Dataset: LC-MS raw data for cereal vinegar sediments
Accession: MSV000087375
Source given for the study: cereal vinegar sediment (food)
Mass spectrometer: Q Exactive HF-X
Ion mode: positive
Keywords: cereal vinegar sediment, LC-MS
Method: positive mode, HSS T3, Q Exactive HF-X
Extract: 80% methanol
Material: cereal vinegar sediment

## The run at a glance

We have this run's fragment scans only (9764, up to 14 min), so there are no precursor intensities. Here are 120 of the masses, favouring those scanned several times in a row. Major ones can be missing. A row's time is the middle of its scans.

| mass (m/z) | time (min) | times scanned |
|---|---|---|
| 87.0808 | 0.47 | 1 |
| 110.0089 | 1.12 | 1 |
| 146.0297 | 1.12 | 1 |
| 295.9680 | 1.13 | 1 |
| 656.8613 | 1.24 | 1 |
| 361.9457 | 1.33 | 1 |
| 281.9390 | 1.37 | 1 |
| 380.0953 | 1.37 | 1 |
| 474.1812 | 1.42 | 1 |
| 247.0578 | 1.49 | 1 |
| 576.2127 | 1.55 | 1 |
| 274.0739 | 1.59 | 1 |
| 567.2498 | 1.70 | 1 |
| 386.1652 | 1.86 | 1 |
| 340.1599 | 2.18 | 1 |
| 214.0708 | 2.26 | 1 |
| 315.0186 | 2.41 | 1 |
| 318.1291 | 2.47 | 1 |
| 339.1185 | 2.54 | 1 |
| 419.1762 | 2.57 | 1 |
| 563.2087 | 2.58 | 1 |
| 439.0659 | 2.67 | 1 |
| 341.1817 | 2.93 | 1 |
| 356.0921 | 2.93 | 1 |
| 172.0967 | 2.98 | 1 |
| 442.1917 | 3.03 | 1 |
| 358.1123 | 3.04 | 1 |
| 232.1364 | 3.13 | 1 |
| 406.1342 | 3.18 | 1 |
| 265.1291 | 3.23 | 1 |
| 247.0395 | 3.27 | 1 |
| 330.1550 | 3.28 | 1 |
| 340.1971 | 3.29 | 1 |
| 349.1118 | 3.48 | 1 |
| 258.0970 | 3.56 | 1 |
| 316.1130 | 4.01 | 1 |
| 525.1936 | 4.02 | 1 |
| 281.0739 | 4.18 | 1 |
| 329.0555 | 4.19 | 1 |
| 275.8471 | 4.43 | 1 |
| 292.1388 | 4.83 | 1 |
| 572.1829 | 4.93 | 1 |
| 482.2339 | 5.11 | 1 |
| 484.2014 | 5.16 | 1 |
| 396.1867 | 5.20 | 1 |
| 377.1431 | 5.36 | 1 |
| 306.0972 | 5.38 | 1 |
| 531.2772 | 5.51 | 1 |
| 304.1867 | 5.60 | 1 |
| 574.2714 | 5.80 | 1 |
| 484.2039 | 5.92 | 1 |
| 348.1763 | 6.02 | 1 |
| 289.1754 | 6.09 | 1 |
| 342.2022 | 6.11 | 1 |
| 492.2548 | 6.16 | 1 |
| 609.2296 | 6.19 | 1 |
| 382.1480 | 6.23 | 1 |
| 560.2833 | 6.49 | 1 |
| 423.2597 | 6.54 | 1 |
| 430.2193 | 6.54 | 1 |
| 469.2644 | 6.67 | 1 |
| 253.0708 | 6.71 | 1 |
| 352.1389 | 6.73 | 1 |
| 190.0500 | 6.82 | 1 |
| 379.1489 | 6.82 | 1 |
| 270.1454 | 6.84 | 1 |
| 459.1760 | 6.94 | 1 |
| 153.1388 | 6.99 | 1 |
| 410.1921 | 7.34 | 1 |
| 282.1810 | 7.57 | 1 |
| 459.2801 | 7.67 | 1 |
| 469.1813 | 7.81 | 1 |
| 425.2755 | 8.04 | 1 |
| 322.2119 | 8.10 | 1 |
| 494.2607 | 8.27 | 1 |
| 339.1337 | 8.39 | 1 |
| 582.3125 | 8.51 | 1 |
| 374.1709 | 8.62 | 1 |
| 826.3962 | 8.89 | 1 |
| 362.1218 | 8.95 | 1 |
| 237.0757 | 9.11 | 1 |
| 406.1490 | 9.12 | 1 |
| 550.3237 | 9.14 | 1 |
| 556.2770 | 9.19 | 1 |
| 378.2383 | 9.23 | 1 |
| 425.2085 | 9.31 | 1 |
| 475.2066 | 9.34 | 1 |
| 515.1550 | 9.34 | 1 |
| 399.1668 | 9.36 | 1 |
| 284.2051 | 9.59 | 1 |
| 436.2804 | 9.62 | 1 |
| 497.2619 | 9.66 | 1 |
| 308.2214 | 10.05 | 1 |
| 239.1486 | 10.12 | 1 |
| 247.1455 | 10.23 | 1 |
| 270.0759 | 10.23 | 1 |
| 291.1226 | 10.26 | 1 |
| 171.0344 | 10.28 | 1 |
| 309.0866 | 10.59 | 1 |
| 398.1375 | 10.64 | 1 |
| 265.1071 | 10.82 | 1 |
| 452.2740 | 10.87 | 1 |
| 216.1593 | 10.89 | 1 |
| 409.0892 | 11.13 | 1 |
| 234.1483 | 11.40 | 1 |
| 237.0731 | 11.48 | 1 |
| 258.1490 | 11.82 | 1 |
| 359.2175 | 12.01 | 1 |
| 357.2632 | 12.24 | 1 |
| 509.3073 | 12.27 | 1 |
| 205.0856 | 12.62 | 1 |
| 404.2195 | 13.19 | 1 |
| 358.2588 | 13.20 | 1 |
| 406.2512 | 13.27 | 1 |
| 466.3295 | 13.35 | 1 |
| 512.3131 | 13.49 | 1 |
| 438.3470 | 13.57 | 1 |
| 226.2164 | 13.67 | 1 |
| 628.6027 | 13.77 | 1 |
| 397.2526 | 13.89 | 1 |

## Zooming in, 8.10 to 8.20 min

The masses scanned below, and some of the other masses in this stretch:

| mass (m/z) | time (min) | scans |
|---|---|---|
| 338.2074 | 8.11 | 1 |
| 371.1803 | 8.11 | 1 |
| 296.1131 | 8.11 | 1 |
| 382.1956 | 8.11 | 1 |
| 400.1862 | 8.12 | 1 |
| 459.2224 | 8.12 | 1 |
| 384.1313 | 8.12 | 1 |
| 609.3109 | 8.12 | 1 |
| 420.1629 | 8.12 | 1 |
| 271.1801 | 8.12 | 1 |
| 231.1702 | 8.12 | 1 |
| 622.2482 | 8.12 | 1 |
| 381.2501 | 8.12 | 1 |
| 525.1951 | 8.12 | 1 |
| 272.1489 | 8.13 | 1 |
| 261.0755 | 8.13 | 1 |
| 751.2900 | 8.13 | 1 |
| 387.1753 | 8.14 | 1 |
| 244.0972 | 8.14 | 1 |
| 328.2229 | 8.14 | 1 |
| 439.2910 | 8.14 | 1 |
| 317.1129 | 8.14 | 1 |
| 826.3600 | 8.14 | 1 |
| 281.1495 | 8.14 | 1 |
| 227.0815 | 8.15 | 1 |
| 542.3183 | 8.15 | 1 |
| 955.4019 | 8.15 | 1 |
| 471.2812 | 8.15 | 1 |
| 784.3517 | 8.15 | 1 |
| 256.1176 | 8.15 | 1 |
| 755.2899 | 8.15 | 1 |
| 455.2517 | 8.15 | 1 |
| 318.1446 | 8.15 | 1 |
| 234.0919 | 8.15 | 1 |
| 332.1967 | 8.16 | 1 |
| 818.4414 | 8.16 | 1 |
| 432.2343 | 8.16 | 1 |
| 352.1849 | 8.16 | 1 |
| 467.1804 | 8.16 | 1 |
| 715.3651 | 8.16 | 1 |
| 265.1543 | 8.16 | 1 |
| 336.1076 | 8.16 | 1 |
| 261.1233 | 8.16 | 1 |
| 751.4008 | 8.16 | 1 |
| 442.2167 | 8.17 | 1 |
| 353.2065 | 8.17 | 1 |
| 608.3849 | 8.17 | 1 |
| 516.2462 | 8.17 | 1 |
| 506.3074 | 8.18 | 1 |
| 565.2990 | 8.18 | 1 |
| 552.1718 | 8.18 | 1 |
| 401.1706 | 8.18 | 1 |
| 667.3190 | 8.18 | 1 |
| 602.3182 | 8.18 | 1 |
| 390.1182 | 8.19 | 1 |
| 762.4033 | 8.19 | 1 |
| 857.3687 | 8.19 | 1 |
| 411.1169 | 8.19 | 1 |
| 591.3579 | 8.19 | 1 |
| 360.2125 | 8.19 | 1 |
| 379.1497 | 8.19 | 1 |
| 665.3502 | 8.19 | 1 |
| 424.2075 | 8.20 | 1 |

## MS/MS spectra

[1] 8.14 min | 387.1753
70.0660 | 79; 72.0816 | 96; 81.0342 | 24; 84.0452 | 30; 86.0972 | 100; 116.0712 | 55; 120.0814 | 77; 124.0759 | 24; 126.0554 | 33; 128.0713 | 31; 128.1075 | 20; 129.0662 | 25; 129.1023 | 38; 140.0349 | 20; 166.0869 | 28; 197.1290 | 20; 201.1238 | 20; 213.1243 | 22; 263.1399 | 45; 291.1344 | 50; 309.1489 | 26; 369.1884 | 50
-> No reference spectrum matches. Tentative formulas, best first: C17H27N2O8+, score 0.23. By mass alone: 140.0349 C6H6NO3+, 129.0662 C5H9N2O2+, 128.1075 C7H14NO+, 128.0713 C6H10NO2+, 126.0554 C6H8NO2+, 124.0759 C7H10NO+, 120.0814 C8H10N+, 116.0712 C5H10NO2+, 86.0972 C5H12N+, 84.0452 C4H6NO+, 81.0342 C5H5O+, 72.0816 C4H10N+, 70.0660 C4H8N+. Commonly read as 120.0814 (phenylalanine immonium), 86.0972 (leucine or isoleucine immonium), 84.0452 (glutamate or glutamine fragment), though other structures fit.

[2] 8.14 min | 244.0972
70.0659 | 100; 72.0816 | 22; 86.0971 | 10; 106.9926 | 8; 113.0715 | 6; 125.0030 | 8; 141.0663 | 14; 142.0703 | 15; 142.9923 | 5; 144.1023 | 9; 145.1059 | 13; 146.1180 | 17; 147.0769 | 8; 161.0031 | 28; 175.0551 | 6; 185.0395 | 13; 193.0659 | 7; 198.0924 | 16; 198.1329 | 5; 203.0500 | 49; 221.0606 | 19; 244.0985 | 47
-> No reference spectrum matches. No confident formula. Neutral losses: CH2O2 to 198.0924. By mass alone: 113.0715 C5H9N2O+, 86.0971 C5H12N+, 72.0816 C4H10N+, 70.0659 C4H8N+. Commonly read as 70.0659 (proline immonium), though other structures fit.

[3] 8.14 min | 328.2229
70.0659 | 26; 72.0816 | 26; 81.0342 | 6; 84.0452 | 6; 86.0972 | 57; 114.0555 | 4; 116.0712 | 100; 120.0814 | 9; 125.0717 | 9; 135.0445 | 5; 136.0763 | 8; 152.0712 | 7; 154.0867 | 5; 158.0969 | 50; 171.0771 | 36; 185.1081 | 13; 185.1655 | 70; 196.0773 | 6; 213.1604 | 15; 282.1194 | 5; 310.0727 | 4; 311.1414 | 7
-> Tentatively Val-Ile-Pro, CCC(C)C(NC(=O)C(N)C(C)C)C(=O)N1CCCC1C(=O)O or a related isomer (C16H29N3O4, [M+H]+). Class: Carboxylic acids and derivatives.
Assigned peaks: m/z 70.0659 C4H8N+ | m/z 72.0816 C4H10N+ | m/z 81.0342 C5H5O+ | m/z 84.0452 C4H6NO+ | m/z 86.0972 C5H12N+ | m/z 114.0555 C5H8NO2+ | m/z 116.0712 C5H10NO2+ | m/z 120.0814 C8H10N+ | m/z 125.0717 C6H9N2O+ | m/z 135.0445 C8H7O2+ | m/z 136.0763 C8H10NO+ loss of C8H20N2O3 | m/z 152.0712 C8H10NO2+ loss of C8H20N2O2 | m/z 154.0867 C8H12NO2+ loss of C8H18N2O2 | m/z 158.0969 C11H12N+ | m/z 171.0771 C7H11N2O3+ loss of C9H19NO | m/z 185.1655 C10H21N2O+ loss of C6H9NO3 | m/z 213.1604 C11H21N2O2+ loss of C5H9NO2

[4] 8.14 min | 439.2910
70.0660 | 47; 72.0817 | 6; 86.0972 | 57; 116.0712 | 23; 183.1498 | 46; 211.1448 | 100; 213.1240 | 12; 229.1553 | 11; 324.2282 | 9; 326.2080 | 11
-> C22H39N4O5+; most likely C22H38N4O5 as [M+H]+. No structure assigned. Class: Polypeptides.
Structure candidates for C22H38N4O5 [M+H]+, most likely first: CC(C)CC(N)C(=O)N1CCCC1C(=O)NC(CC(C)C)C(=O)N1CCCC1C(=O)O (in silico) 0.07 | CCC(C)C(N)C(=O)N1CCCC1C(=O)NC(CC(C)C)C(=O)N1CCCC1C(=O)O (in silico) 0.04 | CCC(C)C(NC(=O)C1CCCN1C(=O)C(N)CC(C)C)C(=O)N1CCCC1C(=O)O (in silico) 0.03 | none of these 0.86
Assigned peaks: m/z 70.0660 C4H8N+ | m/z 72.0817 C4H10N+ | m/z 86.0972 C5H12N+ | m/z 116.0712 C5H10NO2+ | m/z 183.1498 C10H19N2O+ | m/z 211.1448 C11H19N2O2+ | m/z 213.1240 C10H17N2O3+ | m/z 229.1553 C11H21N2O3+ | m/z 326.2080 C16H28N3O4+ loss of C6H11NO

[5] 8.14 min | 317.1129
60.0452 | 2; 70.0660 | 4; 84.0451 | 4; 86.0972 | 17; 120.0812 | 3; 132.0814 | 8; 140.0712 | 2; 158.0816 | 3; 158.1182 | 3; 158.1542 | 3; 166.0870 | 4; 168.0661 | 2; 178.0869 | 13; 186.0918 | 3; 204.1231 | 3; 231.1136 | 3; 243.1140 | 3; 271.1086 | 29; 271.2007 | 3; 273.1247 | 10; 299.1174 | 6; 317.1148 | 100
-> Ion formula probably C16H17N2O5+.
Assigned peaks: m/z 60.0452 C2H6NO+ | m/z 70.0660 C4H8N+ | m/z 84.0451 C4H6NO+ | m/z 120.0812 C8H10N+ loss of C8H7NO5 | m/z 132.0814 C9H10N+ loss of C7H7NO5 | m/z 140.0712 C7H10NO2+ loss of C9H7NO3 | m/z 158.0816 C7H12NO3+ loss of C9H5NO2 | m/z 166.0870 C9H12NO2+ loss of C7H5NO3 | m/z 168.0661 C8H10NO3+ loss of C8H7NO2 | m/z 178.0869 C10H12NO2+ loss of C6H5NO3 | m/z 186.0918 C12H12NO+ loss of C4H5NO4 | m/z 231.1136 C13H15N2O2+ loss of C3H2O3 | m/z 243.1140 C14H15N2O2+ loss of C2H2O3 | m/z 271.1086 C15H15N2O3+ loss of CH2O2 | m/z 273.1247 C15H17N2O3+ loss of CO2 | m/z 317.1148 precursor

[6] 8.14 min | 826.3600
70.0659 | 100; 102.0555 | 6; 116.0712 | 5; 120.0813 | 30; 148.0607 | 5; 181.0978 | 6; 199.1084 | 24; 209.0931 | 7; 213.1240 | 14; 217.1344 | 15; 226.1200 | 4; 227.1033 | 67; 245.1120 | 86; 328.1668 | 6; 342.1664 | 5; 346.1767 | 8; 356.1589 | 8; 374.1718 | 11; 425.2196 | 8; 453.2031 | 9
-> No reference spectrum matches. No confident formula. By mass alone: 120.0813 C8H10N+, 102.0555 C4H8NO2+, 70.0659 C4H8N+. Commonly read as 120.0813 (phenylalanine immonium), 70.0659 (proline immonium), though other structures fit.

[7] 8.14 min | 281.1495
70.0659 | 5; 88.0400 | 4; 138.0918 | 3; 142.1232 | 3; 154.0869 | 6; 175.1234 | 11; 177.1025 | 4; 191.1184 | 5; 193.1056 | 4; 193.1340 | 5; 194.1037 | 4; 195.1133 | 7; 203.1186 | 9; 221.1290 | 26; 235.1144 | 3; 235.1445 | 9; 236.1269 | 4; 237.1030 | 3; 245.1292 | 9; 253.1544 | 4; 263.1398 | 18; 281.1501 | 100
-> The ion is C14H21N2O4+.
Assigned peaks: m/z 70.0659 C4H8N+ | m/z 88.0400 C3H6NO2+ loss of C11H15NO2 | m/z 138.0918 C8H12NO+ loss of C6H9NO3 | m/z 142.1232 C8H16NO+ loss of C6H5NO3 | m/z 154.0869 C8H12NO2+ loss of C6H9NO2 | m/z 175.1234 C11H15N2+ loss of C3H6O4 | m/z 177.1025 C10H13N2O+ loss of C4H8O3 | m/z 191.1184 C11H15N2O+ loss of C3H6O3 | m/z 193.1340 C11H17N2O+ loss of C3H4O3 | m/z 195.1133 C10H15N2O2+ loss of C4H6O2 | m/z 203.1186 C12H15N2O+ loss of C2H6O3 | m/z 221.1290 C12H17N2O2+ loss of C2H4O2 | m/z 235.1445 C13H19N2O2+ loss of CH2O2 | m/z 245.1292 C14H17N2O2+ loss of 2 H2O | m/z 263.1398 C14H19N2O3+ loss of H2O | m/z 281.1501 precursor

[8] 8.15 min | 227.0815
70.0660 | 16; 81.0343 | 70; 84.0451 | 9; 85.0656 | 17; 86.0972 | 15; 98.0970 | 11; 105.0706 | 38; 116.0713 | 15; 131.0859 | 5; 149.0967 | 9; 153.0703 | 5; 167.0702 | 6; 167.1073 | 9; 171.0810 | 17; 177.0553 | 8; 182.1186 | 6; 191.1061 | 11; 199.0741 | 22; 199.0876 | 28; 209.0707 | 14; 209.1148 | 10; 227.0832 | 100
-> Ion formula probably C13H11N2O2+. A better scan would help confirm this.

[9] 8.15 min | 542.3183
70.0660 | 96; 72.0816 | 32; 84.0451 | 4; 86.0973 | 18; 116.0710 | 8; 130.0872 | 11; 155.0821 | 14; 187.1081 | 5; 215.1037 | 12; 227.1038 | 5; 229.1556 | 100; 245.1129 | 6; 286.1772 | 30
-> Tentatively CC(C)CC(N)C(=O)NC(CC(=O)O)C(=O)NC(C(=O)N1CCCC1C(=O)NC(C(=O)O)C(C)C)C(C)C or a related isomer (C25H43N5O8, [M+H]+).
Assigned peaks: m/z 70.0660 C4H8N+ | m/z 72.0816 C4H10N+ | m/z 84.0451 C4H6NO+ | m/z 86.0973 C5H12N+ | m/z 116.0710 C5H10NO2+ | m/z 130.0872 C6H12NO2+ | m/z 155.0821 C7H11N2O2+ | m/z 187.1081 C8H15N2O3+ | m/z 215.1037 C9H15N2O4+ | m/z 227.1038 C10H15N2O4+ | m/z 229.1556 C11H21N2O3+ | m/z 286.1772 C13H24N3O4+

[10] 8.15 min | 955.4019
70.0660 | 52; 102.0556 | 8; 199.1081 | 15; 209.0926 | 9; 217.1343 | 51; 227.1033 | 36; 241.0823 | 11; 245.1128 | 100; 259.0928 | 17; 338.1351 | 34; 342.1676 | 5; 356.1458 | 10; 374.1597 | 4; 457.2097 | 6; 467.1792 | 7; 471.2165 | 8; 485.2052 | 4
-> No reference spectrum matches. No confident formula. By mass alone: 102.0556 C4H8NO2+, 70.0660 C4H8N+. Commonly read as 70.0660 (proline immonium), though other structures fit.

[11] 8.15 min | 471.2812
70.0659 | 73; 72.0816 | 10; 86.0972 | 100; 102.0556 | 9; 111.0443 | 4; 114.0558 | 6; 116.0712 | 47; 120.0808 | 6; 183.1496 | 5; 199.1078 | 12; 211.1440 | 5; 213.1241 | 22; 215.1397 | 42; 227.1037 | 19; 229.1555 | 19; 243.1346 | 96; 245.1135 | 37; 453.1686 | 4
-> C22H39N4O7+; most likely C22H38N4O7 as [M+H]+. No structure assigned.
Assigned peaks: m/z 70.0659 C4H8N+ | m/z 72.0816 C4H10N+ | m/z 86.0972 C5H12N+ | m/z 102.0556 C4H8NO2+ | m/z 111.0443 C6H7O2+ | m/z 114.0558 C5H8NO2+ | m/z 116.0712 C5H10NO2+ | m/z 120.0808 C8H10N+ | m/z 183.1496 C10H19N2O+ | m/z 199.1078 C9H15N2O3+ | m/z 213.1241 C10H17N2O3+ | m/z 215.1397 C10H19N2O3+ | m/z 227.1037 C10H15N2O4+ | m/z 229.1555 C11H21N2O3+ | m/z 243.1346 C11H19N2O4+ | m/z 245.1135 C10H17N2O5+

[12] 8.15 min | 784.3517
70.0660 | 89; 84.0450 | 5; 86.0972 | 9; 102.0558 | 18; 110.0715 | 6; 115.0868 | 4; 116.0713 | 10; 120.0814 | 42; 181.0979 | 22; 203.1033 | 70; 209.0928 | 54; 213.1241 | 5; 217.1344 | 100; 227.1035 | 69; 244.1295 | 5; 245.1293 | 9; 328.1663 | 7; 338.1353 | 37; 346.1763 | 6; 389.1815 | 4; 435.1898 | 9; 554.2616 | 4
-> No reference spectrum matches. No confident formula. By mass alone: 120.0814 C8H10N+, 116.0713 C5H10NO2+, 110.0715 C5H8N3+, 102.0558 C4H8NO2+, 86.0972 C5H12N+, 84.0450 C4H6NO+, 70.0660 C4H8N+. Commonly read as 120.0814 (phenylalanine immonium), 70.0660 (proline immonium), though other structures fit.

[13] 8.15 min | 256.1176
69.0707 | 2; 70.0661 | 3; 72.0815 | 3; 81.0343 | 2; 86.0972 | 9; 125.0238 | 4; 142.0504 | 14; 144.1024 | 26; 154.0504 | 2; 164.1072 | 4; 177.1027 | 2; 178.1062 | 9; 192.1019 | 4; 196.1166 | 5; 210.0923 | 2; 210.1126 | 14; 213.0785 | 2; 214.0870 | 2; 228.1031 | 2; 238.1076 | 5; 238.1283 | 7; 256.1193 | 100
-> C12H18NO5+; most likely C12H17NO5 as [M+H]+. No structure assigned. Class: Carboxylic acids and derivatives.
Assigned peaks: m/z 69.0707 C5H9+ loss of C7H9NO5 | m/z 70.0661 C4H8N+ loss of C8H10O5 | m/z 72.0815 C4H10N+ loss of C8H8O5 | m/z 81.0343 C5H5O+ loss of C7H13NO4 | m/z 86.0972 C5H12N+ loss of C7H6O5 | m/z 125.0238 C6H5O3+ loss of C6H13NO2 | m/z 142.0504 C6H8NO3+ loss of C6H10O2 | m/z 144.1024 C7H14NO2+ loss of C5H4O3 | m/z 154.0504 C7H8NO3+ loss of C5H10O2 | m/z 164.1072 C10H14NO+ loss of C2H4O4 | m/z 192.1019 C11H14NO2+ loss of CH2O2 + H2O | m/z 210.1126 C11H16NO3+ loss of CH2O2 | m/z 238.1076 C12H16NO4+ loss of H2O | m/z 256.1193 precursor

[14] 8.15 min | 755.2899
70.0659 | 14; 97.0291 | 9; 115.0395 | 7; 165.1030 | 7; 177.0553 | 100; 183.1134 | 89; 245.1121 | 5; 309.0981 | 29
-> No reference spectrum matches. No confident formula. By mass alone: 165.1030 C9H13N2O+, 115.0395 C5H7O3+, 97.0291 C5H5O2+, 70.0659 C4H8N+.

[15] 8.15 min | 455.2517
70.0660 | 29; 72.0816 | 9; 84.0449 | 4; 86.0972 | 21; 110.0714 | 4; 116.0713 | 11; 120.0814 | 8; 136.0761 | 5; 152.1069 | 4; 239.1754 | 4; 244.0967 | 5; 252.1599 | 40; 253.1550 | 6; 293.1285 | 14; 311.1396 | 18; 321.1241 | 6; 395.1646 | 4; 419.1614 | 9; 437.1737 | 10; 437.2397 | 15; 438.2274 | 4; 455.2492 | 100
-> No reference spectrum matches. Tentative formulas, best first: C22H31N8O3+, score 0.20. By mass alone: 136.0761 C8H10NO+, 120.0814 C8H10N+, 116.0713 C5H10NO2+, 110.0714 C5H8N3+, 86.0972 C5H12N+, 84.0449 C4H6NO+, 72.0816 C4H10N+, 70.0660 C4H8N+. Commonly read as 120.0814 (phenylalanine immonium), 86.0972 (leucine or isoleucine immonium), 70.0660 (proline immonium), though other structures fit.

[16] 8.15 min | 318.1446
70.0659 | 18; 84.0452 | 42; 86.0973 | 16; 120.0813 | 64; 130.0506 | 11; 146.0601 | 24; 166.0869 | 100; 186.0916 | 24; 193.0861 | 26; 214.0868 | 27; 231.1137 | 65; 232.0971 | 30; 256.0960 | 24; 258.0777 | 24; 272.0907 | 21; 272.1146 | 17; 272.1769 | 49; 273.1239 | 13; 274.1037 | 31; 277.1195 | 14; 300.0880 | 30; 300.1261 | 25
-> Ion formula probably C16H20N3O4+.
Assigned peaks: m/z 70.0659 C4H8N+ | m/z 84.0452 C4H6NO+ | m/z 86.0973 C5H12N+ | m/z 120.0813 C8H10N+ loss of C8H10N2O4 | m/z 130.0506 C5H8NO3+ loss of C11H12N2O | m/z 146.0601 C9H8NO+ loss of C7H12N2O3 | m/z 166.0869 C9H12NO2+ loss of C7H8N2O2 | m/z 186.0916 C12H12NO+ loss of C4H8N2O3 | m/z 193.0861 C11H13O3+ loss of C5H7N3O | m/z 214.0868 C13H12NO2+ loss of C3H8N2O2 | m/z 231.1137 C13H15N2O2+ loss of C3H5NO2 | m/z 232.0971 C13H14NO3+ loss of C3H6N2O | m/z 258.0777 C14H12NO4+ loss of C2H8N2 | m/z 273.1239 C15H17N2O3+ loss of CH3NO | m/z 277.1195 C14H17N2O4+ loss of C2H3N

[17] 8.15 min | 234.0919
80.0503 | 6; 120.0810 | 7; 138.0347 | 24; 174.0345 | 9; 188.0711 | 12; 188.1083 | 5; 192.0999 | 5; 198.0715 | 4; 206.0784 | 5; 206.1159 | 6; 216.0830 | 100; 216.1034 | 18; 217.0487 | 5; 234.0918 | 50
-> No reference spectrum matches. No confident formula. Neutral losses: H2O to 216.0830. By mass alone: 80.0503 C5H6N+.

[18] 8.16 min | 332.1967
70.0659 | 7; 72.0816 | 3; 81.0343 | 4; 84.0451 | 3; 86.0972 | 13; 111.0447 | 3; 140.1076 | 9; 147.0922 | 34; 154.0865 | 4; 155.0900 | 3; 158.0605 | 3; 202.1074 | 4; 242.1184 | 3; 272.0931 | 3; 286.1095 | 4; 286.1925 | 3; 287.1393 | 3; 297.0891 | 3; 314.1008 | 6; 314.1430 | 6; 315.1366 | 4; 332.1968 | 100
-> The ion is C18H26N3O3+. Another ion of the same compound would help confirm this.
Assigned peaks: m/z 70.0659 C4H8N+ | m/z 72.0816 C4H10N+ | m/z 81.0343 C5H5O+ | m/z 84.0451 C4H6NO+ | m/z 86.0972 C5H12N+ | m/z 111.0447 C6H7O2+ | m/z 140.1076 C8H14NO+ loss of C10H12N2O2 | m/z 147.0922 C9H11N2+ loss of C9H15NO3 | m/z 154.0865 C8H12NO2+ loss of C10H14N2O | m/z 158.0605 C10H8NO+ loss of C8H18N2O2 | m/z 242.1184 C15H16NO2+ loss of C3H10N2O | m/z 286.1925 C17H24N3O+ loss of CH2O2 | m/z 287.1393 C16H19N2O3+ loss of C2H7N | m/z 332.1968 precursor

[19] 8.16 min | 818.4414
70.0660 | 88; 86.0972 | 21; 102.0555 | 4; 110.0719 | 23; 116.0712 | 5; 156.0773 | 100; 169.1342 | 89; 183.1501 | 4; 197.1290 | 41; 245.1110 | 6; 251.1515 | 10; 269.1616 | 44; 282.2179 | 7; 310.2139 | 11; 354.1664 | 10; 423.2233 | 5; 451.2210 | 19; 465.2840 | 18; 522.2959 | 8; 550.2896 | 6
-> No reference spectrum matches. No confident formula. By mass alone: 169.1342 C9H17N2O+, 156.0773 C6H10N3O2+, 110.0719 C5H8N3+, 86.0972 C5H12N+, 70.0660 C4H8N+. Commonly read as 110.0719 (histidine immonium), 86.0972 (leucine or isoleucine immonium), 70.0660 (proline immonium), though other structures fit.

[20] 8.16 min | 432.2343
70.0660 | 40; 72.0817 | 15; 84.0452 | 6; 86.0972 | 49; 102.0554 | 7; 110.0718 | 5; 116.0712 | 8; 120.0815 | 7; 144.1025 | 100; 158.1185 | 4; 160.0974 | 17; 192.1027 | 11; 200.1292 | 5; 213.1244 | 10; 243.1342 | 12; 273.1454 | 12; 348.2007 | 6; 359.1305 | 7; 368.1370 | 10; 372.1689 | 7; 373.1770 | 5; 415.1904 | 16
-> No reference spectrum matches. No confident formula. By mass alone: 160.0974 C7H14NO3+, 144.1025 C7H14NO2+, 120.0815 C8H10N+, 116.0712 C5H10NO2+, 102.0554 C4H8NO2+, 86.0972 C5H12N+, 84.0452 C4H6NO+, 70.0660 C4H8N+. Commonly read as 86.0972 (leucine or isoleucine immonium), 70.0660 (proline immonium), though other structures fit.

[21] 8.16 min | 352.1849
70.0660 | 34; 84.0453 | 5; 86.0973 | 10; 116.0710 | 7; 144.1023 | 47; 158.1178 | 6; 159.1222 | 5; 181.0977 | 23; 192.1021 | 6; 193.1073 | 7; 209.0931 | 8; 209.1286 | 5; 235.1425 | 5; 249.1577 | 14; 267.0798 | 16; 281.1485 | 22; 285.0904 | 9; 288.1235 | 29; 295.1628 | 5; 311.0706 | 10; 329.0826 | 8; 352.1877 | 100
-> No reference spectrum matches. No confident formula. By mass alone: 144.1023 C7H14NO2+, 116.0710 C5H10NO2+, 86.0973 C5H12N+, 84.0453 C4H6NO+, 70.0660 C4H8N+. Commonly read as 86.0973 (leucine or isoleucine immonium), 70.0660 (proline immonium), though other structures fit.

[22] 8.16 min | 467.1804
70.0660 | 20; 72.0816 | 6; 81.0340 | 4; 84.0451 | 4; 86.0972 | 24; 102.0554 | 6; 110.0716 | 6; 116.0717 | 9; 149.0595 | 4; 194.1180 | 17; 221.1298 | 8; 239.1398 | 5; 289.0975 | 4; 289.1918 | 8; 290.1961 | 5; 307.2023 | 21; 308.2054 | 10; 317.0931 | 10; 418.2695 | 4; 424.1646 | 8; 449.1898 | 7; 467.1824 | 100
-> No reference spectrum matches. No confident formula. By mass alone: 110.0716 C5H8N3+, 102.0554 C4H8NO2+, 86.0972 C5H12N+, 84.0451 C4H6NO+, 81.0340 C5H5O+, 72.0816 C4H10N+, 70.0660 C4H8N+. Commonly read as 110.0716 (histidine immonium), 86.0972 (leucine or isoleucine immonium), 84.0451 (glutamate or glutamine fragment), though other structures fit.

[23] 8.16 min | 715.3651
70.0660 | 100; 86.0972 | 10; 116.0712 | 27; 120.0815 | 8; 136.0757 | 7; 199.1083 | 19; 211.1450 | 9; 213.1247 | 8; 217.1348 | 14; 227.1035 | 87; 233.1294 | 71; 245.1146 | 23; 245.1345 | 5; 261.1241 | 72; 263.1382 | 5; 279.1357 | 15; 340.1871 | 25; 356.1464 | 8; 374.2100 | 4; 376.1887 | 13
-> Tentatively CC(C)CC(NC(=O)C1CCCN1C(=O)C(Cc1ccc(O)cc1)NC(=O)C1CCCN1C(=O)C(N)CCC(=O)O)C(=O)N1CCCC1C(=O)O or a related isomer (C35H50N6O10, [M+H]+).
Assigned peaks: m/z 70.0660 C4H8N+ | m/z 86.0972 C5H12N+ | m/z 116.0712 C5H10NO2+ | m/z 120.0815 C8H10N+ | m/z 136.0757 C8H10NO+ | m/z 199.1083 C9H15N2O3+ | m/z 211.1450 C11H19N2O2+ | m/z 213.1247 C10H17N2O3+ | m/z 217.1348 C13H17N2O+ | m/z 227.1035 C10H15N2O4+ | m/z 233.1294 C13H17N2O2+ | m/z 245.1146 C10H17N2O5+ | m/z 245.1345 C19H17+ | m/z 261.1241 C14H17N2O3+ | m/z 356.1464 C15H22N3O7+ | m/z 374.2100 C20H28N3O4+ | m/z 376.1887 C19H26N3O5+

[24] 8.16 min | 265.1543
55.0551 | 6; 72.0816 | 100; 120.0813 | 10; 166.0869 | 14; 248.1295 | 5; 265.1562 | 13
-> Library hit: Valylphenylalanine; C14H20N2O3; [M+H]+; CC(C)C(N)C(=O)NC(Cc1ccccc1)C(=O)O.
Assigned peaks: m/z 55.0551 C4H7+ | m/z 72.0816 C4H10N+ valine immonium | m/z 120.0813 C8H10N+ phenylalanine immonium | m/z 166.0869 C9H12NO2+ from *NC(Cc1ccccc1)C(=O)O | m/z 265.1562 precursor

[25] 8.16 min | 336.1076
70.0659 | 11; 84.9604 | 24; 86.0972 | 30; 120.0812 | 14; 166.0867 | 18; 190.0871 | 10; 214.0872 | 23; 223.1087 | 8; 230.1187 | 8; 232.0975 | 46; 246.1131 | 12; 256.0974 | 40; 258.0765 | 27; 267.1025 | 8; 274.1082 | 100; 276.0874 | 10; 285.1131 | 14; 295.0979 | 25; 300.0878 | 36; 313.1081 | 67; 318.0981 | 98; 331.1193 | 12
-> C16H18NO7+; most likely C16H17NO7 as [M+H]+. No structure assigned.
Assigned peaks: m/z 70.0659 C4H8N+ | m/z 86.0972 C5H12N+ | m/z 120.0812 C8H10N+ | m/z 166.0867 C9H12NO2+ loss of C7H6O5 | m/z 190.0871 C11H12NO2+ loss of C5H6O5 | m/z 214.0872 C13H12NO2+ loss of C3H6O5 | m/z 230.1187 C14H16NO2+ loss of C2H2O5 | m/z 232.0975 C13H14NO3+ loss of C3H4O4 | m/z 246.1131 C14H16NO3+ loss of C2H2O4 | m/z 256.0974 C15H14NO3+ loss of CH4O4 | m/z 258.0765 C14H12NO4+ loss of C2H6O3 | m/z 274.1082 C15H16NO4+ loss of CH2O3 | m/z 276.0874 C14H14NO5+ loss of C2H4O2 | m/z 300.0878 C16H14NO5+ loss of 2 H2O | m/z 318.0981 C16H16NO6+ loss of H2O

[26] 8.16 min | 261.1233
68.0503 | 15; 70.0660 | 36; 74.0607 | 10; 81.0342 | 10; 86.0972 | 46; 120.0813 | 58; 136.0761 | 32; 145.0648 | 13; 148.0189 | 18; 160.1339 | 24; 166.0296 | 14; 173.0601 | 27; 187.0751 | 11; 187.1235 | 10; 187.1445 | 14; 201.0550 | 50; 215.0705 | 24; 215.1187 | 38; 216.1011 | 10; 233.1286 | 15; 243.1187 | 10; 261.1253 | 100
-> The ion is C14H17N2O3+. May be an in-source fragment.
Assigned peaks: m/z 68.0503 C4H6N+ loss of C10H11NO3 | m/z 70.0660 C4H8N+ loss of C10H9NO3 | m/z 74.0607 C3H8NO+ loss of C11H9NO2 | m/z 81.0342 C5H5O+ loss of C9H12N2O2 | m/z 86.0972 C5H12N+ loss of C9H5NO3 | m/z 120.0813 C8H10N+ loss of C6H7NO3 | m/z 136.0761 C8H10NO+ loss of C6H7NO2 | m/z 145.0648 C10H9O+ loss of C4H8N2O2 | m/z 173.0601 C11H9O2+ loss of C3H8N2O | m/z 187.1235 C12H15N2+ loss of C2H2O3 | m/z 201.0550 C12H9O3+ loss of C2H8N2 | m/z 215.0705 C13H11O3+ loss of CH6N2 | m/z 215.1187 C13H15N2O+ loss of CH2O2 | m/z 233.1286 C13H17N2O2+ loss of CO | m/z 261.1253 precursor

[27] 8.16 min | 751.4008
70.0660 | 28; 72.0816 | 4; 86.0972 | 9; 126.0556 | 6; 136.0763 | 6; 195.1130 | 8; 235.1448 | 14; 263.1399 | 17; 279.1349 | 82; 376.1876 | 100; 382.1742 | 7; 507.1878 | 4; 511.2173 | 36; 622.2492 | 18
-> C39H55N6O9+; most likely C39H54N6O9 as [M+H]+. No structure assigned. Class: Polypeptides.
Structure candidates for C39H54N6O9 [M+H]+, most likely first: CCC(C)C(NC(=O)C(NC(=O)C(N)Cc1ccc(O)cc1)C(C)C)C(=O)N1CCCC1C(=O)N1CCCC1C(=O)NC(Cc1ccc(O)cc1)C(=O)O (in silico) 0.07 | CC(C)CC(NC(=O)C(NC(=O)C(N)Cc1ccc(O)cc1)C(C)C)C(=O)N1CCCC1C(=O)N1CCCC1C(=O)NC(Cc1ccc(O)cc1)C(=O)O (in silico) 0.06 | none of these 0.87
Assigned peaks: m/z 70.0660 C4H8N+ | m/z 72.0816 C4H10N+ | m/z 86.0972 C5H12N+ | m/z 126.0556 C6H8NO2+ | m/z 136.0763 C8H10NO+ | m/z 195.1130 C10H15N2O2+ | m/z 235.1448 C13H19N2O2+ | m/z 263.1399 C14H19N2O3+ | m/z 279.1349 C14H19N2O4+ | m/z 376.1876 C19H26N3O5+ | m/z 382.1742 C16H24N5O6+ | m/z 511.2173 C21H31N6O9+

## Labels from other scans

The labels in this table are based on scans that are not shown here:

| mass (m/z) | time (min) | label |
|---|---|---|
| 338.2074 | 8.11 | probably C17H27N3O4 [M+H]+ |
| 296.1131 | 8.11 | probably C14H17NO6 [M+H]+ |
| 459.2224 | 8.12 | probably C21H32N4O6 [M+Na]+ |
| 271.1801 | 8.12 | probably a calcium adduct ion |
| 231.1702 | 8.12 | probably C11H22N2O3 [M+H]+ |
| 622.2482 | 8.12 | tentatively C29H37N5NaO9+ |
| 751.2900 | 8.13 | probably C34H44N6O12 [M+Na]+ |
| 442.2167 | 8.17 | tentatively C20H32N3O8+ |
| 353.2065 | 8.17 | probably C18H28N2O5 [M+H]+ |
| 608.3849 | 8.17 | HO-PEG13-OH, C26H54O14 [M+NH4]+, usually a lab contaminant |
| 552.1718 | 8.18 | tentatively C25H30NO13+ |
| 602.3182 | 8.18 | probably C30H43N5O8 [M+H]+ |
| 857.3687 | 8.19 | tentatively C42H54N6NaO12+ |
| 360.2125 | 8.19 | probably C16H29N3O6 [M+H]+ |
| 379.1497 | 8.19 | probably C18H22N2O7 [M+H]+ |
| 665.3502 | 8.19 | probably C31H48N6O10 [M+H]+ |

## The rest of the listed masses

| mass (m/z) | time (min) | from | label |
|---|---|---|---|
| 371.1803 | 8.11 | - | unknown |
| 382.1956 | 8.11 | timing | probably [M+Na]+ of the molecule that gives 360.2125 (C16H29N3O6) |
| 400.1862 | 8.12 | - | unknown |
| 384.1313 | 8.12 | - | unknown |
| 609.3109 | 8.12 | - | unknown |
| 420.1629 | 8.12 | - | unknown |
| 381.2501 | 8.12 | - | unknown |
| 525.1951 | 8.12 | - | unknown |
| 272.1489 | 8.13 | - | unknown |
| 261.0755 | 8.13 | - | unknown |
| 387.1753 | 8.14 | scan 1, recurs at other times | unknown (perhaps background, or a peak's tail) |
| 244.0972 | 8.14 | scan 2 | unknown |
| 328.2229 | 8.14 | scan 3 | tentatively Val-Ile-Pro or an isomer, C16H29N3O4 [M+H]+ |
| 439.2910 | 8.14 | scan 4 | probably C22H38N4O5 [M+H]+ |
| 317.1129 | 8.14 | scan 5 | tentatively C16H17N2O5+ |
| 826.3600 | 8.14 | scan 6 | unknown |
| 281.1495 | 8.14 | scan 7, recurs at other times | C14H21N2O4+ (perhaps background, or a peak's tail) |
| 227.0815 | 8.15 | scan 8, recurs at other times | tentatively C13H11N2O2+ (perhaps background, or a peak's tail) |
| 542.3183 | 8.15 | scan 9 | tentatively CC(C)CC(N)C(=O)NC(CC(=O)O)C(=O)NC(C(=O)N1CCCC1C(=O)NC(C(=O)O)C(C)C)C(C)C or an isomer, C25H43N5O8 [M+H]+ |
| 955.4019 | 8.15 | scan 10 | unknown |
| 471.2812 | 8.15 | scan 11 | probably C22H38N4O7 [M+H]+ |
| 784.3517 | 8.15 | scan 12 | unknown |
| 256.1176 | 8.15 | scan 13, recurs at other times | probably C12H17NO5 [M+H]+ (perhaps background, or a peak's tail) |
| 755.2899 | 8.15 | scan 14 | unknown |
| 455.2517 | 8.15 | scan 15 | unknown |
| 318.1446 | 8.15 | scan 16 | tentatively C16H20N3O4+ |
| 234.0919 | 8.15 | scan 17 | unknown |
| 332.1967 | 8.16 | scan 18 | probably C18H26N3O3+ |
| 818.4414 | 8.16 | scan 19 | unknown |
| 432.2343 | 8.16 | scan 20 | unknown |
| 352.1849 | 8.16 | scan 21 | unknown |
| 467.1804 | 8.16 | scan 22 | unknown |
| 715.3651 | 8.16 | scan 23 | tentatively CC(C)CC(NC(=O)C1CCCN1C(=O)C(Cc1ccc(O)cc1)NC(=O)C1CCCN1C(=O)C(N)CCC(=O)O)C(=O)N1CCCC1C(=O)O or an isomer, C35H50N6O10 [M+H]+ |
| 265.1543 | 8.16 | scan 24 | putatively Valylphenylalanine, C14H20N2O3 [M+H]+ |
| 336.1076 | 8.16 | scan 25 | probably C16H17NO7 [M+H]+ |
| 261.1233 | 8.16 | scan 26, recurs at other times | C14H17N2O3+ (perhaps background, or a peak's tail) |
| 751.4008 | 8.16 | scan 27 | probably C39H54N6O9 [M+H]+ |
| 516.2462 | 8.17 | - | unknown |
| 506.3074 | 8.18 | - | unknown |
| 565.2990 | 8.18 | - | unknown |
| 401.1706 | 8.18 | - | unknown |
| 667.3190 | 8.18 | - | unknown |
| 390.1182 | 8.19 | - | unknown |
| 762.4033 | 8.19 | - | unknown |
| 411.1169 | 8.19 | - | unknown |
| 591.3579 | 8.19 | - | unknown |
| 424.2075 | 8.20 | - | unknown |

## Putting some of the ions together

- At 8.19 min, 2 masses probably come from one molecule, C16H29N3O6: 360.2125 [M+H]+ and 382.1956 [M+Na]+.